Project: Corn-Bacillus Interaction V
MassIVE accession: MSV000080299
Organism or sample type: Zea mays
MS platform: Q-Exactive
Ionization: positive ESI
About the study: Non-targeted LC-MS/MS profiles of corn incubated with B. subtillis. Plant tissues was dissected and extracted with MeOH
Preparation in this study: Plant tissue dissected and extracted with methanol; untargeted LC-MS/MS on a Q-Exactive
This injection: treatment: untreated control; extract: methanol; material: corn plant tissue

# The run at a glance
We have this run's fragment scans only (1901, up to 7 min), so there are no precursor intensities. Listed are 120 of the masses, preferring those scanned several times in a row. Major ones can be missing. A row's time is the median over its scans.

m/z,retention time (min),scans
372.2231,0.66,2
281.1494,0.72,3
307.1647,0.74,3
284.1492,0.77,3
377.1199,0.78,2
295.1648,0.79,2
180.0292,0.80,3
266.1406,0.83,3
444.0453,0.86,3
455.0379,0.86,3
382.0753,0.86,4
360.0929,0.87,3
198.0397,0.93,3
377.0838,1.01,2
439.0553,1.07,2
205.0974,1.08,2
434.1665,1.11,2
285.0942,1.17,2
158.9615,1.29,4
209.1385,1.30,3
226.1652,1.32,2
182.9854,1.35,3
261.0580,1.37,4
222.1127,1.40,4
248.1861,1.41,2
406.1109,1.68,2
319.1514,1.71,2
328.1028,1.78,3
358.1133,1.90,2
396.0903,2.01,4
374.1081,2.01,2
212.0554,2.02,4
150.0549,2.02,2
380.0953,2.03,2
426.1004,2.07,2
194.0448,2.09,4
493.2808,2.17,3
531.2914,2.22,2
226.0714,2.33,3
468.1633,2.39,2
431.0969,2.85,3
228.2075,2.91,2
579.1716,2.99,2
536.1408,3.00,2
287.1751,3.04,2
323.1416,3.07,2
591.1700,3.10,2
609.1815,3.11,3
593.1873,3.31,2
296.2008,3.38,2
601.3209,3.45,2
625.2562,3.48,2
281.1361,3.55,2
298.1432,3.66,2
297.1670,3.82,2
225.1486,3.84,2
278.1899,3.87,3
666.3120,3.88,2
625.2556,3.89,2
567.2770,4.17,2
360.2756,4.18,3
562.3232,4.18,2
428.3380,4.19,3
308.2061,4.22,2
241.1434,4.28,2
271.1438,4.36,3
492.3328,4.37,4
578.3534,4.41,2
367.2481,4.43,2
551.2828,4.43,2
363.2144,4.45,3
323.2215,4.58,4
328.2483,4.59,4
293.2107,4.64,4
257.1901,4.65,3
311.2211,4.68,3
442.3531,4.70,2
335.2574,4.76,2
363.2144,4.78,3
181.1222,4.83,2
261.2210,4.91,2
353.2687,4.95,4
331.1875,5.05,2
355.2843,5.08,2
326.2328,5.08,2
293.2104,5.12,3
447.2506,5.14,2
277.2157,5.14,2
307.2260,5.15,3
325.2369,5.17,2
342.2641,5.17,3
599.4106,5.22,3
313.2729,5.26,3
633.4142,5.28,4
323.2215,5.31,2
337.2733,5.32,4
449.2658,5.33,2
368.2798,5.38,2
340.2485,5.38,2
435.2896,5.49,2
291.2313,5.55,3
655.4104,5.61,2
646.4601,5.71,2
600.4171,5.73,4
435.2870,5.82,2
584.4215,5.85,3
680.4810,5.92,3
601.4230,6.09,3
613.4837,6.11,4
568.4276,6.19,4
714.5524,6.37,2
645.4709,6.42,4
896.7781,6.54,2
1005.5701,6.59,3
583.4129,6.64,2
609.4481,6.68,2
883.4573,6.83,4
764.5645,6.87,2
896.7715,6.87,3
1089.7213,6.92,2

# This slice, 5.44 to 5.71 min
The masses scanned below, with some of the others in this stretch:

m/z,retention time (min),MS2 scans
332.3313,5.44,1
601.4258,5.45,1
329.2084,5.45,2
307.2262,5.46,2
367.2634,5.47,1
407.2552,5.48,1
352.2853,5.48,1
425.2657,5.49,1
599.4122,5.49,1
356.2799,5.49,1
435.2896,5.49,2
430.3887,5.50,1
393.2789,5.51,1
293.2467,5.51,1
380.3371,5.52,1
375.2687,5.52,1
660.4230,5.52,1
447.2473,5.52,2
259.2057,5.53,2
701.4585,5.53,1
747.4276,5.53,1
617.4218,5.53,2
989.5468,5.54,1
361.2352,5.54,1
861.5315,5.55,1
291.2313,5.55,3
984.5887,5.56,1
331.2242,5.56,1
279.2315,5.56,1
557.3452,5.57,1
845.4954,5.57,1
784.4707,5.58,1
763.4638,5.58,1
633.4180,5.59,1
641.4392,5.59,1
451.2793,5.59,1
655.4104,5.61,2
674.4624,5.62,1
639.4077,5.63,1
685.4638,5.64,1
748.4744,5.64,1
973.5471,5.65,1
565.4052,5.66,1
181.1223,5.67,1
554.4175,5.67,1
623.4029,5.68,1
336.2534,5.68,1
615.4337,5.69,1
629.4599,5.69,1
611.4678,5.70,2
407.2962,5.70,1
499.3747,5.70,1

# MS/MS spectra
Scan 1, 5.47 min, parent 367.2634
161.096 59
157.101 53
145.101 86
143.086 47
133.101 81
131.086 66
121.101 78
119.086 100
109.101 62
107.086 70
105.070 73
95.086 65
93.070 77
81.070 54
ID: Composition C25H35O2+; not identified further. Estimated probability 0.99.
Candidates, with the chance of each: 0.19 CC(C=O)=CC=CC=C(C)C=CC=C(C)C=CC1C(C)=CC(O)CC1(C)C as [M+H]+ | 0.08 CC(C=O)=CC=CC=C(C)C=CC=C(C)C=CC1(O)C(C)(C)CCCC1(C)O as [M+H-H2O]+ | 0.73 none of these
Fragment ions: 161.096 C11H13O+ | 157.101 C12H13+ | 145.101 C11H13+ | 143.086 C11H11+ | 133.101 C10H13+ | 131.086 C10H11+ | 119.086 C9H11+ | 109.101 C8H13+ | 107.086 C8H11+ | 105.070 C8H9+ | 95.086 C7H11+ | 93.070 C7H9+ | 81.070 C6H9+

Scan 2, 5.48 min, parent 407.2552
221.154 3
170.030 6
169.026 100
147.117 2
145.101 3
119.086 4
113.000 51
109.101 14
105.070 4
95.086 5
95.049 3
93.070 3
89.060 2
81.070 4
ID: Tentative composition C20H40O6P+. Another ion of the same compound would help confirm this. Estimated probability 0.65.
Fragment ions: 169.026 C4H10O5P+ | 113.000 CH6O4P+ | 109.101 C8H13+ | 95.086 C7H11+

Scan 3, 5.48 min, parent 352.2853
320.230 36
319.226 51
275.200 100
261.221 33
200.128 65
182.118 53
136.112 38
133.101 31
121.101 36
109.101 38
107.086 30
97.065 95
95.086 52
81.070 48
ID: Tentative composition C21H38NO3+. Estimated probability 0.81.
Fragment ions: 275.200 C18H27O2+ | 261.221 C18H29O+ loss of C3H9NO2 | 200.128 C10H18NO3+ | 182.118 C10H16NO2+ | 136.112 C9H14N+ | 133.101 C10H13+ | 109.101 C8H13+ | 107.086 C8H11+ | 97.065 C6H9O+ | 95.086 C7H11+ | 81.070 C6H9+

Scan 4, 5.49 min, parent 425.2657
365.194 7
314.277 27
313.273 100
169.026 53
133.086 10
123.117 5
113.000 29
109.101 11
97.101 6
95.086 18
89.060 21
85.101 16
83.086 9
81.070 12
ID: Tentatively CCCCCCCCCCCCCCCC(=O)OCC(O)COP(=O)(O)OC or a related isomer (C20H41O7P, [M+H]+). Estimated probability 0.59. Likely class: Glycerophospholipids.
Fragment ions: 313.273 C19H37O3+ | 169.026 C4H10O5P+ | 133.086 C6H13O3+ | 123.117 C9H15+ | 113.000 CH6O4P+ | 109.101 C8H13+ | 97.101 C7H13+ | 95.086 C7H11+ | 89.060 C4H9O2+ | 85.101 C6H13+ | 83.086 C6H11+ | 81.070 C6H9+

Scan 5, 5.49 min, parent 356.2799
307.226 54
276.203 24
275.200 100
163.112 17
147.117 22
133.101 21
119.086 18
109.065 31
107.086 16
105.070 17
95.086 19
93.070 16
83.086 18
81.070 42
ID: C20H38NO4+; most likely C20H34O4 as [M+NH4]+. No structure assigned. Estimated probability 0.93.
Fragment ions: 307.226 C19H31O3+ | 275.200 C18H27O2+ | 163.112 C11H15O+ | 147.117 C11H15+ | 133.101 C10H13+ | 119.086 C9H11+ | 109.065 C7H9O+ | 107.086 C8H11+ | 105.070 C8H9+ | 95.086 C7H11+ | 93.070 C7H9+ | 83.086 C6H11+ | 81.070 C6H9+

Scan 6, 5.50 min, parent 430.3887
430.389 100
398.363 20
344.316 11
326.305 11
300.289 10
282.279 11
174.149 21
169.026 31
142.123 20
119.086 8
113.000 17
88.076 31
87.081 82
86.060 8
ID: Tentative composition C25H52NO4+. Estimated probability 0.59.
Fragment ions: 430.389 precursor | 398.363 C24H48NO3+ loss of CH4O | 344.316 C20H42NO3+ loss of C5H10O | 326.305 C20H40NO2+ | 300.289 C18H38NO2+ | 282.279 C18H36NO+ | 174.149 C9H20NO2+ | 142.123 C8H16NO+ | 119.086 C9H11+ | 88.076 C4H10NO+ | 87.081 C5H11O+ | 86.060 C4H8NO+

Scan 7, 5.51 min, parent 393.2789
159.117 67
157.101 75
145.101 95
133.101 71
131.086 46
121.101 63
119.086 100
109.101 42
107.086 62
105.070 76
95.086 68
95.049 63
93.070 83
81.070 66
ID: C27H37O2+; most likely C27H36O2 as [M+H]+. No structure assigned. Estimated probability 0.75.
Candidates for C27H36O2 [M+H]+, with the chance of each: 0.37 3-hydroxy-10'-apo-alpha-carotenal, CC(C=CC=O)=CC=CC=C(C)C=CC=C(C)C=CC1C(C)=CC(O)CC1(C)C | 0.63 none of these
Fragment ions: 159.117 C12H15+ | 157.101 C12H13+ | 145.101 C11H13+ | 133.101 C10H13+ | 131.086 C10H11+ | 119.086 C9H11+ | 109.101 C8H13+ | 107.086 C8H11+ | 105.070 C8H9+ | 95.086 C7H11+ | 95.049 C6H7O+ | 93.070 C7H9+ | 81.070 C6H9+

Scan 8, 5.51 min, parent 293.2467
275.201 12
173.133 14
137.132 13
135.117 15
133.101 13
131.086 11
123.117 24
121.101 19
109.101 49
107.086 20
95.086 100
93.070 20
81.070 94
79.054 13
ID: Tentatively the lipid FA 18:3 methyl ester (C19H32O2, [M+H]+). Estimated probability 0.53.
Fragment ions: 137.132 C10H17+ | 135.117 C10H15+ | 133.101 C10H13+ | 131.086 C10H11+ | 123.117 C9H15+ | 109.101 C8H13+ | 107.086 C8H11+ | 95.086 C7H11+ | 93.070 C7H9+ | 81.070 C6H9+ | 79.054 C6H7+

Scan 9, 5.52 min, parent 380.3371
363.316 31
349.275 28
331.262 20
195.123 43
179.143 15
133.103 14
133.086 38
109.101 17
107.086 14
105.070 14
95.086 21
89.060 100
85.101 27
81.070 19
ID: Tentatively 3,6,9,12-Tetraoxatetracosan-1-ol, CCCCCCCCCCCCOCCOCCOCCOCCO or a related isomer (C20H42O5, [M+NH4]+). Estimated probability 0.60. Likely class: Organooxygen compounds.
Fragment ions: 195.123 C8H19O5+ | 179.143 C12H19O+ | 109.101 C8H13+ | 107.086 C8H11+ | 105.070 C8H9+ | 95.086 C7H11+ | 85.101 C6H13+ | 81.070 C6H9+

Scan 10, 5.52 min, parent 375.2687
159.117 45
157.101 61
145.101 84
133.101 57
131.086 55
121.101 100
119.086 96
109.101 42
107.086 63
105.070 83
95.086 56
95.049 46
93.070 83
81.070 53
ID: Comes out with scan 7, and together they fit one molecule, C27H36O2, as [M+H]+ there and [M+H-H2O]+ here. So this ion is probably C27H35O+.
Candidates, with the chance of each: 0.13 3-hydroxy-10'-apo-alpha-carotenal, CC(C=CC=O)=CC=CC=C(C)C=CC=C(C)C=CC1C(C)=CC(O)CC1(C)C as [M+H-H2O]+ | 0.09 CC(C=CC=O)=CC=CC=C(C)C=CC=C(C)C=CC1C(C)=CC=CC1(C)C as [M+H]+ (in silico) | 0.78 none of these
Fragment ions: 159.117 C12H15+ | 157.101 C12H13+ | 145.101 C11H13+ | 133.101 C10H13+ | 131.086 C10H11+ | 119.086 C9H11+ | 109.101 C8H13+ | 107.086 C8H11+ | 105.070 C8H9+ | 95.086 C7H11+ | 95.049 C6H7O+ | 93.070 C7H9+ | 81.070 C6H9+

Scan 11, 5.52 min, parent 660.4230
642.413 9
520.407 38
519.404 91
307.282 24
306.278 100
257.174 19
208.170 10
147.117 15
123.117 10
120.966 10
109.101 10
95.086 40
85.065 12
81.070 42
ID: Tentative composition C34H63NO9P+. Estimated probability 0.68.
Candidates for C34H62NO9P [M+H]+, with the chance of each: 0.09 CCCCCC=CCC=CCCCCCCCC(=O)NCCOP(=O)(O)OCC(COC(=O)CCCCCCC)OC(=O)CC | 0.05 CCCCCC=CCC=CCCCCCCCC(=O)NCCOP(=O)(O)OCC(COC(=O)CC)OC(=O)CCCCCCC | 0.03 CCCCCC=CCC=CCCCCCCCC(=O)NCCOP(=O)(O)OCC(COC(C)=O)OC(=O)CCCCCCCC (in silico) | 0.83 none of these
Fragment ions: 642.413 C34H61NO8P+ loss of H2O | 519.404 C32H55O5+ | 306.278 C20H36NO+ | 257.174 C14H25O4+ | 208.170 C13H22NO+ | 147.117 C11H15+ | 123.117 C9H15+ | 109.101 C8H13+ | 95.086 C7H11+ | 85.065 C5H9O+ | 81.070 C6H9+

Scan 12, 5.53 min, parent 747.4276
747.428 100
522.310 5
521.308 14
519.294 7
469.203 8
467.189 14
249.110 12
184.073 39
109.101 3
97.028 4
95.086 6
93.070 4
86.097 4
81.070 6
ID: Fragments with one fitting formula: 109.101 C8H13+, 95.086 C7H11+, 93.070 C7H9+, 86.097 C5H12N+, 81.070 C6H9+.

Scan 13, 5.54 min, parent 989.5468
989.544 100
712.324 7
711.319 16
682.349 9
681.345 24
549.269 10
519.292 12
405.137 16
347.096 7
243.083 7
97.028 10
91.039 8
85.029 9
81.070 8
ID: Tentative composition C51H82NaO17+. Estimated probability 0.62.
Fragment ions: 989.544 precursor | 243.083 C9H16NaO6+ | 97.028 C5H5O2+ | 91.039 C3H7O3+ | 85.029 C4H5O2+ | 81.070 C6H9+

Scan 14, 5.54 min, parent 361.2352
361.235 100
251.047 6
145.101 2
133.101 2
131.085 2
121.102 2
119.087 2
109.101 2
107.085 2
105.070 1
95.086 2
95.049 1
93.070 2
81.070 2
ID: Appears at about the same time as scan 5, and the two masses fit one molecule, C20H34O4, as [M+NH4]+ there and [M+Na]+ here. The ion is then C20H34NaO4+.
Fragment ions: 361.235 precursor | 145.101 C11H13+ | 133.101 C10H13+ | 131.085 C10H11+ | 109.101 C8H13+ | 107.085 C8H11+ | 105.070 C8H9+ | 95.086 C7H11+ | 95.049 C6H7O+ | 93.070 C7H9+ | 81.070 C6H9+

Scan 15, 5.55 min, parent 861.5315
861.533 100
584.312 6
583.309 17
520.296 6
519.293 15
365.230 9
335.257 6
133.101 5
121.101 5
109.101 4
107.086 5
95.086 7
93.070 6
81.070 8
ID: C46H78NaO13+; most likely C46H78O13 as [M+Na]+. No structure assigned. Estimated probability 0.89.
Fragment ions: 861.533 precursor | 133.101 C10H13+ | 109.101 C8H13+ | 107.086 C8H11+ | 95.086 C7H11+ | 93.070 C7H9+ | 81.070 C6H9+

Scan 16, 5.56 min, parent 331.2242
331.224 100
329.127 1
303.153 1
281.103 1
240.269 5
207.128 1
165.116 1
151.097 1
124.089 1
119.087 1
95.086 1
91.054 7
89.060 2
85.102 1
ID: Tentatively the lipid FA 18:3;O methyl ester (C19H32O3, [M+Na]+). Another ion of the same compound would help confirm this. Estimated probability 0.60.
Fragment ions: 331.224 precursor | 119.087 C9H11+ | 95.086 C7H11+ | 91.054 C7H7+ | 85.102 C6H13+

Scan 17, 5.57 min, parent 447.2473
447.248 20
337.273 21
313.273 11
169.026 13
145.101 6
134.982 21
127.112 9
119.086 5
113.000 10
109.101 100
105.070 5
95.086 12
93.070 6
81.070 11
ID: Comes out with scan 4, and together they fit one molecule, C20H41O7P, as [M+H]+ there and [M+Na]+ here. Tentatively CCCCCCCCCCCCCCCC(=O)OCC(O)COP(=O)(O)OC or a related isomer (C20H41O7P, [M+Na]+). Estimated probability 0.51. Likely class: Glycerophospholipids.
Candidates for C20H41O7P [M+Na]+, with the chance of each: 0.41 CCCCCCCCCCCCCCCC(=O)OCC(O)COP(=O)(O)OC | 0.03 CCCCCCCCCCCCCCCC(=O)OC(CO)COP(=O)(O)OC (in silico) | 0.56 none of these
Fragment ions: 447.248 precursor | 337.273 C19H38NaO3+ | 313.273 C19H37O3+ | 145.101 C11H13+ | 134.982 CH5NaO4P+ | 127.112 C8H15O+ | 119.086 C9H11+ | 109.101 C8H13+ | 105.070 C8H9+ | 95.086 C7H11+ | 93.070 C7H9+ | 81.070 C6H9+

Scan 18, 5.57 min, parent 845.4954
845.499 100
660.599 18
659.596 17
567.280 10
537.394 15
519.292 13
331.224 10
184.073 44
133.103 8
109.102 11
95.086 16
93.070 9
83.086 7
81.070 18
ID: Fragments with one fitting formula: 95.086 C7H11+, 93.070 C7H9+, 83.086 C6H11+, 81.070 C6H9+.

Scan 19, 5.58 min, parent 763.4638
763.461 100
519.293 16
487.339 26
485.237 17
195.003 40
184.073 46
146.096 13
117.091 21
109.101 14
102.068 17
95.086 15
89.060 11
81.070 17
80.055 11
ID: Fragments with one fitting formula: 146.096 C10H12N+, 109.101 C8H13+, 95.086 C7H11+, 89.060 C4H9O2+, 81.070 C6H9+.

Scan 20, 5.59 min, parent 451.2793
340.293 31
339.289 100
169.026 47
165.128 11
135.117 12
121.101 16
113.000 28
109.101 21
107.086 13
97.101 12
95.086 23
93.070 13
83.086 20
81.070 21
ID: Tentatively CCCCCCCCC=CCCCCCCCC(=O)OCC(O)COP(=O)(O)OC or a related isomer (C22H43O7P, [M+H]+). Estimated probability 0.60.
Fragment ions: 339.289 C21H39O3+ | 169.026 C4H10O5P+ | 165.128 C11H17O+ | 135.117 C10H15+ | 113.000 CH6O4P+ | 109.101 C8H13+ | 107.086 C8H11+ | 97.101 C7H13+ | 95.086 C7H11+ | 93.070 C7H9+ | 83.086 C6H11+ | 81.070 C6H9+

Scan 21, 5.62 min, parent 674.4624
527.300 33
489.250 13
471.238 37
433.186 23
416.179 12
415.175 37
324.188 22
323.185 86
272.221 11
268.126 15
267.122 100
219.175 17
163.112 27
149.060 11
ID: Likely CC(C)(C)c1cc(CCC(=O)OCC(CO)(CO)COC(=O)CCc2cc(C(C)(C)C)c(O)c(C(C)(C)C)c2)cc(C(C)(C)C)c1O (C39H60O8, [M+NH4]+). Estimated probability 0.74.
Candidates for C39H60O8 [M+NH4]+, with the chance of each: 0.74 CC(C)(C)c1cc(CCC(=O)OCC(CO)(CO)COC(=O)CCc2cc(C(C)(C)C)c(O)c(C(C)(C)C)c2)cc(C(C)(C)C)c1O | 0.26 none of these
Fragment ions: 489.250 C27H37O8+ | 433.186 C23H29O8+ | 323.185 C18H27O5+ | 272.221 C15H30NO3+ | 267.122 C14H19O5+ | 219.175 C15H23O+ from *Cc1cc(C(C)(C)C)c(O)c(C(C)(C)C)c1 | 163.112 C11H15O+ | 149.060 C9H9O2+

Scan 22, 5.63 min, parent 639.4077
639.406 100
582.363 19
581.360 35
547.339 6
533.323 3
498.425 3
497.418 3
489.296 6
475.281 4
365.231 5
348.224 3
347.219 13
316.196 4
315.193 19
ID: Unassigned.

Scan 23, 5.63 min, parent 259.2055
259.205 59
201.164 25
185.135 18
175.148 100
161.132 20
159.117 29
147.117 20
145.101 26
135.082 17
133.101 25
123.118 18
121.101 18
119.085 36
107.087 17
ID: Composition C18H27O+; not identified further. May be an in-source fragment. Estimated probability 1.00.
Fragment ions: 259.205 precursor | 201.164 C15H21+ loss of C3H6O | 175.148 C13H19+ loss of C5H8O | 161.132 C12H17+ loss of C6H10O | 159.117 C12H15+ | 147.117 C11H15+ | 145.101 C11H13+ | 133.101 C10H13+ | 119.085 C9H11+

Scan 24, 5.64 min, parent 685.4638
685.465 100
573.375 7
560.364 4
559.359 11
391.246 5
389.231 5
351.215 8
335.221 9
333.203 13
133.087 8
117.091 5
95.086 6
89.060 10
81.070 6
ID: Tentative composition C39H66NaO8+. Estimated probability 0.63.
Fragment ions: 685.465 precursor | 573.375 C32H54NaO7+ | 333.203 C18H30NaO4+ | 117.091 C6H13O2+ | 95.086 C7H11+ | 81.070 C6H9+

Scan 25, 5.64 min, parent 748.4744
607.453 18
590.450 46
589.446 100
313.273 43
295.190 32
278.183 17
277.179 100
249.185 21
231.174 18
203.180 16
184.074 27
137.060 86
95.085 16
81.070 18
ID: Tentative composition C38H71NO11P+. Estimated probability 0.52.
Fragment ions: 607.453 C36H63O7+ | 589.446 C36H61O6+ | 313.273 C19H37O3+ | 295.190 C17H27O4+ | 277.179 C17H25O3+ | 249.185 C16H25O2+ | 231.174 C16H23O+ | 203.180 C15H23+ | 184.074 C5H15NO4P+ | 137.060 C8H9O2+ | 95.085 C7H11+ | 81.070 C6H9+

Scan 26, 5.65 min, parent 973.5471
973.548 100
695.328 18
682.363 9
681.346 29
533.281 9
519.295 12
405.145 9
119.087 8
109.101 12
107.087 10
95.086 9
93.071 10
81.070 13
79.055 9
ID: Tentative composition C48H81N2O18+. Estimated probability 0.61.
Fragment ions: 973.548 precursor | 695.328 C35H51O14+ | 682.363 C31H56NO15+ | 519.295 C29H43O8+ | 405.145 C23H21N2O5+ | 109.101 C8H13+ | 95.086 C7H11+ | 93.071 C7H9+ | 81.070 C6H9+ | 79.055 C6H7+

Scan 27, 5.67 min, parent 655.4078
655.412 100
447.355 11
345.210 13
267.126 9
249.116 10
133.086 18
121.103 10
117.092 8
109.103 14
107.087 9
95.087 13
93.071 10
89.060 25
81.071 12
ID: Fragments with one fitting formula: 95.087 C7H11+, 93.071 C7H9+, 89.060 C4H9O2+, 81.071 C6H9+.

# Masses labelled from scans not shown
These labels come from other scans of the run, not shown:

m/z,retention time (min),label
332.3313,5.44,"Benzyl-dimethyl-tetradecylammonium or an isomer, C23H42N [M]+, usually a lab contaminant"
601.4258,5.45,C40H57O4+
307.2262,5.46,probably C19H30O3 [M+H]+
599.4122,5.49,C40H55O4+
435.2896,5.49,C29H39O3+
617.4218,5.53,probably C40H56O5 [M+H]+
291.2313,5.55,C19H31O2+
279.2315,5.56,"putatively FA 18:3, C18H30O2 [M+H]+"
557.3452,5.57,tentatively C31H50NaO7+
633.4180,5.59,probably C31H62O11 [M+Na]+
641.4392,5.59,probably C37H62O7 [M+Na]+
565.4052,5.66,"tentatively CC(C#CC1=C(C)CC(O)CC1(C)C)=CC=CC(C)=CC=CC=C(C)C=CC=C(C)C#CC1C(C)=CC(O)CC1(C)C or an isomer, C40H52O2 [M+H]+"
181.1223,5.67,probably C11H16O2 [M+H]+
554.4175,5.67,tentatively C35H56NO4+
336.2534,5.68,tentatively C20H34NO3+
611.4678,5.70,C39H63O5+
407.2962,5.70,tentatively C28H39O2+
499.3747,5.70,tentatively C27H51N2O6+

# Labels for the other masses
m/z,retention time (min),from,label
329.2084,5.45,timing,probably [M+Na]+ of the molecule that gives 307.2262 (C19H30O3)
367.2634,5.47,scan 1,C25H35O2+
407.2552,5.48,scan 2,tentatively C20H40O6P+
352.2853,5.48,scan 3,tentatively C21H38NO3+
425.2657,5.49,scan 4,"tentatively CCCCCCCCCCCCCCCC(=O)OCC(O)COP(=O)(O)OC or an isomer, C20H41O7P [M+H]+"
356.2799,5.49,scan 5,probably C20H34O4 [M+NH4]+
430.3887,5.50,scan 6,tentatively C25H52NO4+
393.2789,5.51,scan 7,probably C27H36O2 [M+H]+
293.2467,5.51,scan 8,"tentatively FA 18:3 methyl ester, C19H32O2 [M+H]+"
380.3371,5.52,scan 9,"tentatively 3,6,9,12-Tetraoxatetracosan-1-ol or an isomer, C20H42O5 [M+NH4]+, usually a lab contaminant"
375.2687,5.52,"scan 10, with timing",probably [M+H-H2O]+ of the molecule that gives 393.2789 (C27H36O2)
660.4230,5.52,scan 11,tentatively C34H63NO9P+
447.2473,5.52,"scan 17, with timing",probably [M+Na]+ of the molecule that gives 425.2657 (tentatively CCCCCCCCCCCCCCCC(=O)OCC(O)COP(=O)(O)OC or an isomer)
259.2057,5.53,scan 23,C18H27O+
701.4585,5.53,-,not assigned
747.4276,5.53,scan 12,not assigned
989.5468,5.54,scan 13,tentatively C51H82NaO17+
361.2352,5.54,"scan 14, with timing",probably [M+Na]+ of the molecule that gives 356.2799 (C20H34O4)
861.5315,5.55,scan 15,probably C46H78O13 [M+Na]+
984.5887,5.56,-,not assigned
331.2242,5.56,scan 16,"tentatively FA 18:3;O methyl ester, C19H32O3 [M+Na]+"
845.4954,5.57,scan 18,not assigned
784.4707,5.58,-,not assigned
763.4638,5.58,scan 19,not assigned
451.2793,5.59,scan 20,"tentatively CCCCCCCCC=CCCCCCCCC(=O)OCC(O)COP(=O)(O)OC or an isomer, C22H43O7P [M+H]+"
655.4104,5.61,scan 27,not assigned
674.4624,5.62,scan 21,"likely CC(C)(C)c1cc(CCC(=O)OCC(CO)(CO)COC(=O)CCc2cc(C(C)(C)C)c(O)c(C(C)(C)C)c2)cc(C(C)(C)C)c1O, C39H60O8 [M+NH4]+, usually a lab contaminant"
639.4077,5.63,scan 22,not assigned
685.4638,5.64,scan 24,tentatively C39H66NaO8+
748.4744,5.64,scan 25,tentatively C38H71NO11P+
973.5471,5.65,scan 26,tentatively C48H81N2O18+
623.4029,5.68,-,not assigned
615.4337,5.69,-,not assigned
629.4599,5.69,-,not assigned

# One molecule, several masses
- At 5.46 min, 2 masses probably come from one molecule, C19H30O3: 307.2262 [M+H]+ and 329.2084 [M+Na]+.
- At 5.49 min, 2 masses probably come from one molecule, tentatively CCCCCCCCCCCCCCCC(=O)OCC(O)COP(=O)(O)OC or an isomer (C20H41O7P): 425.2657 [M+H]+ and 447.2473 [M+Na]+.
- At 5.49 min, 2 masses probably come from one molecule, C20H34O4: 356.2799 [M+NH4]+ and 361.2352 [M+Na]+.
- At 5.51 min, 2 masses probably come from one molecule, C27H36O2: 393.2789 [M+H]+ and 375.2687 [M+H-H2O]+.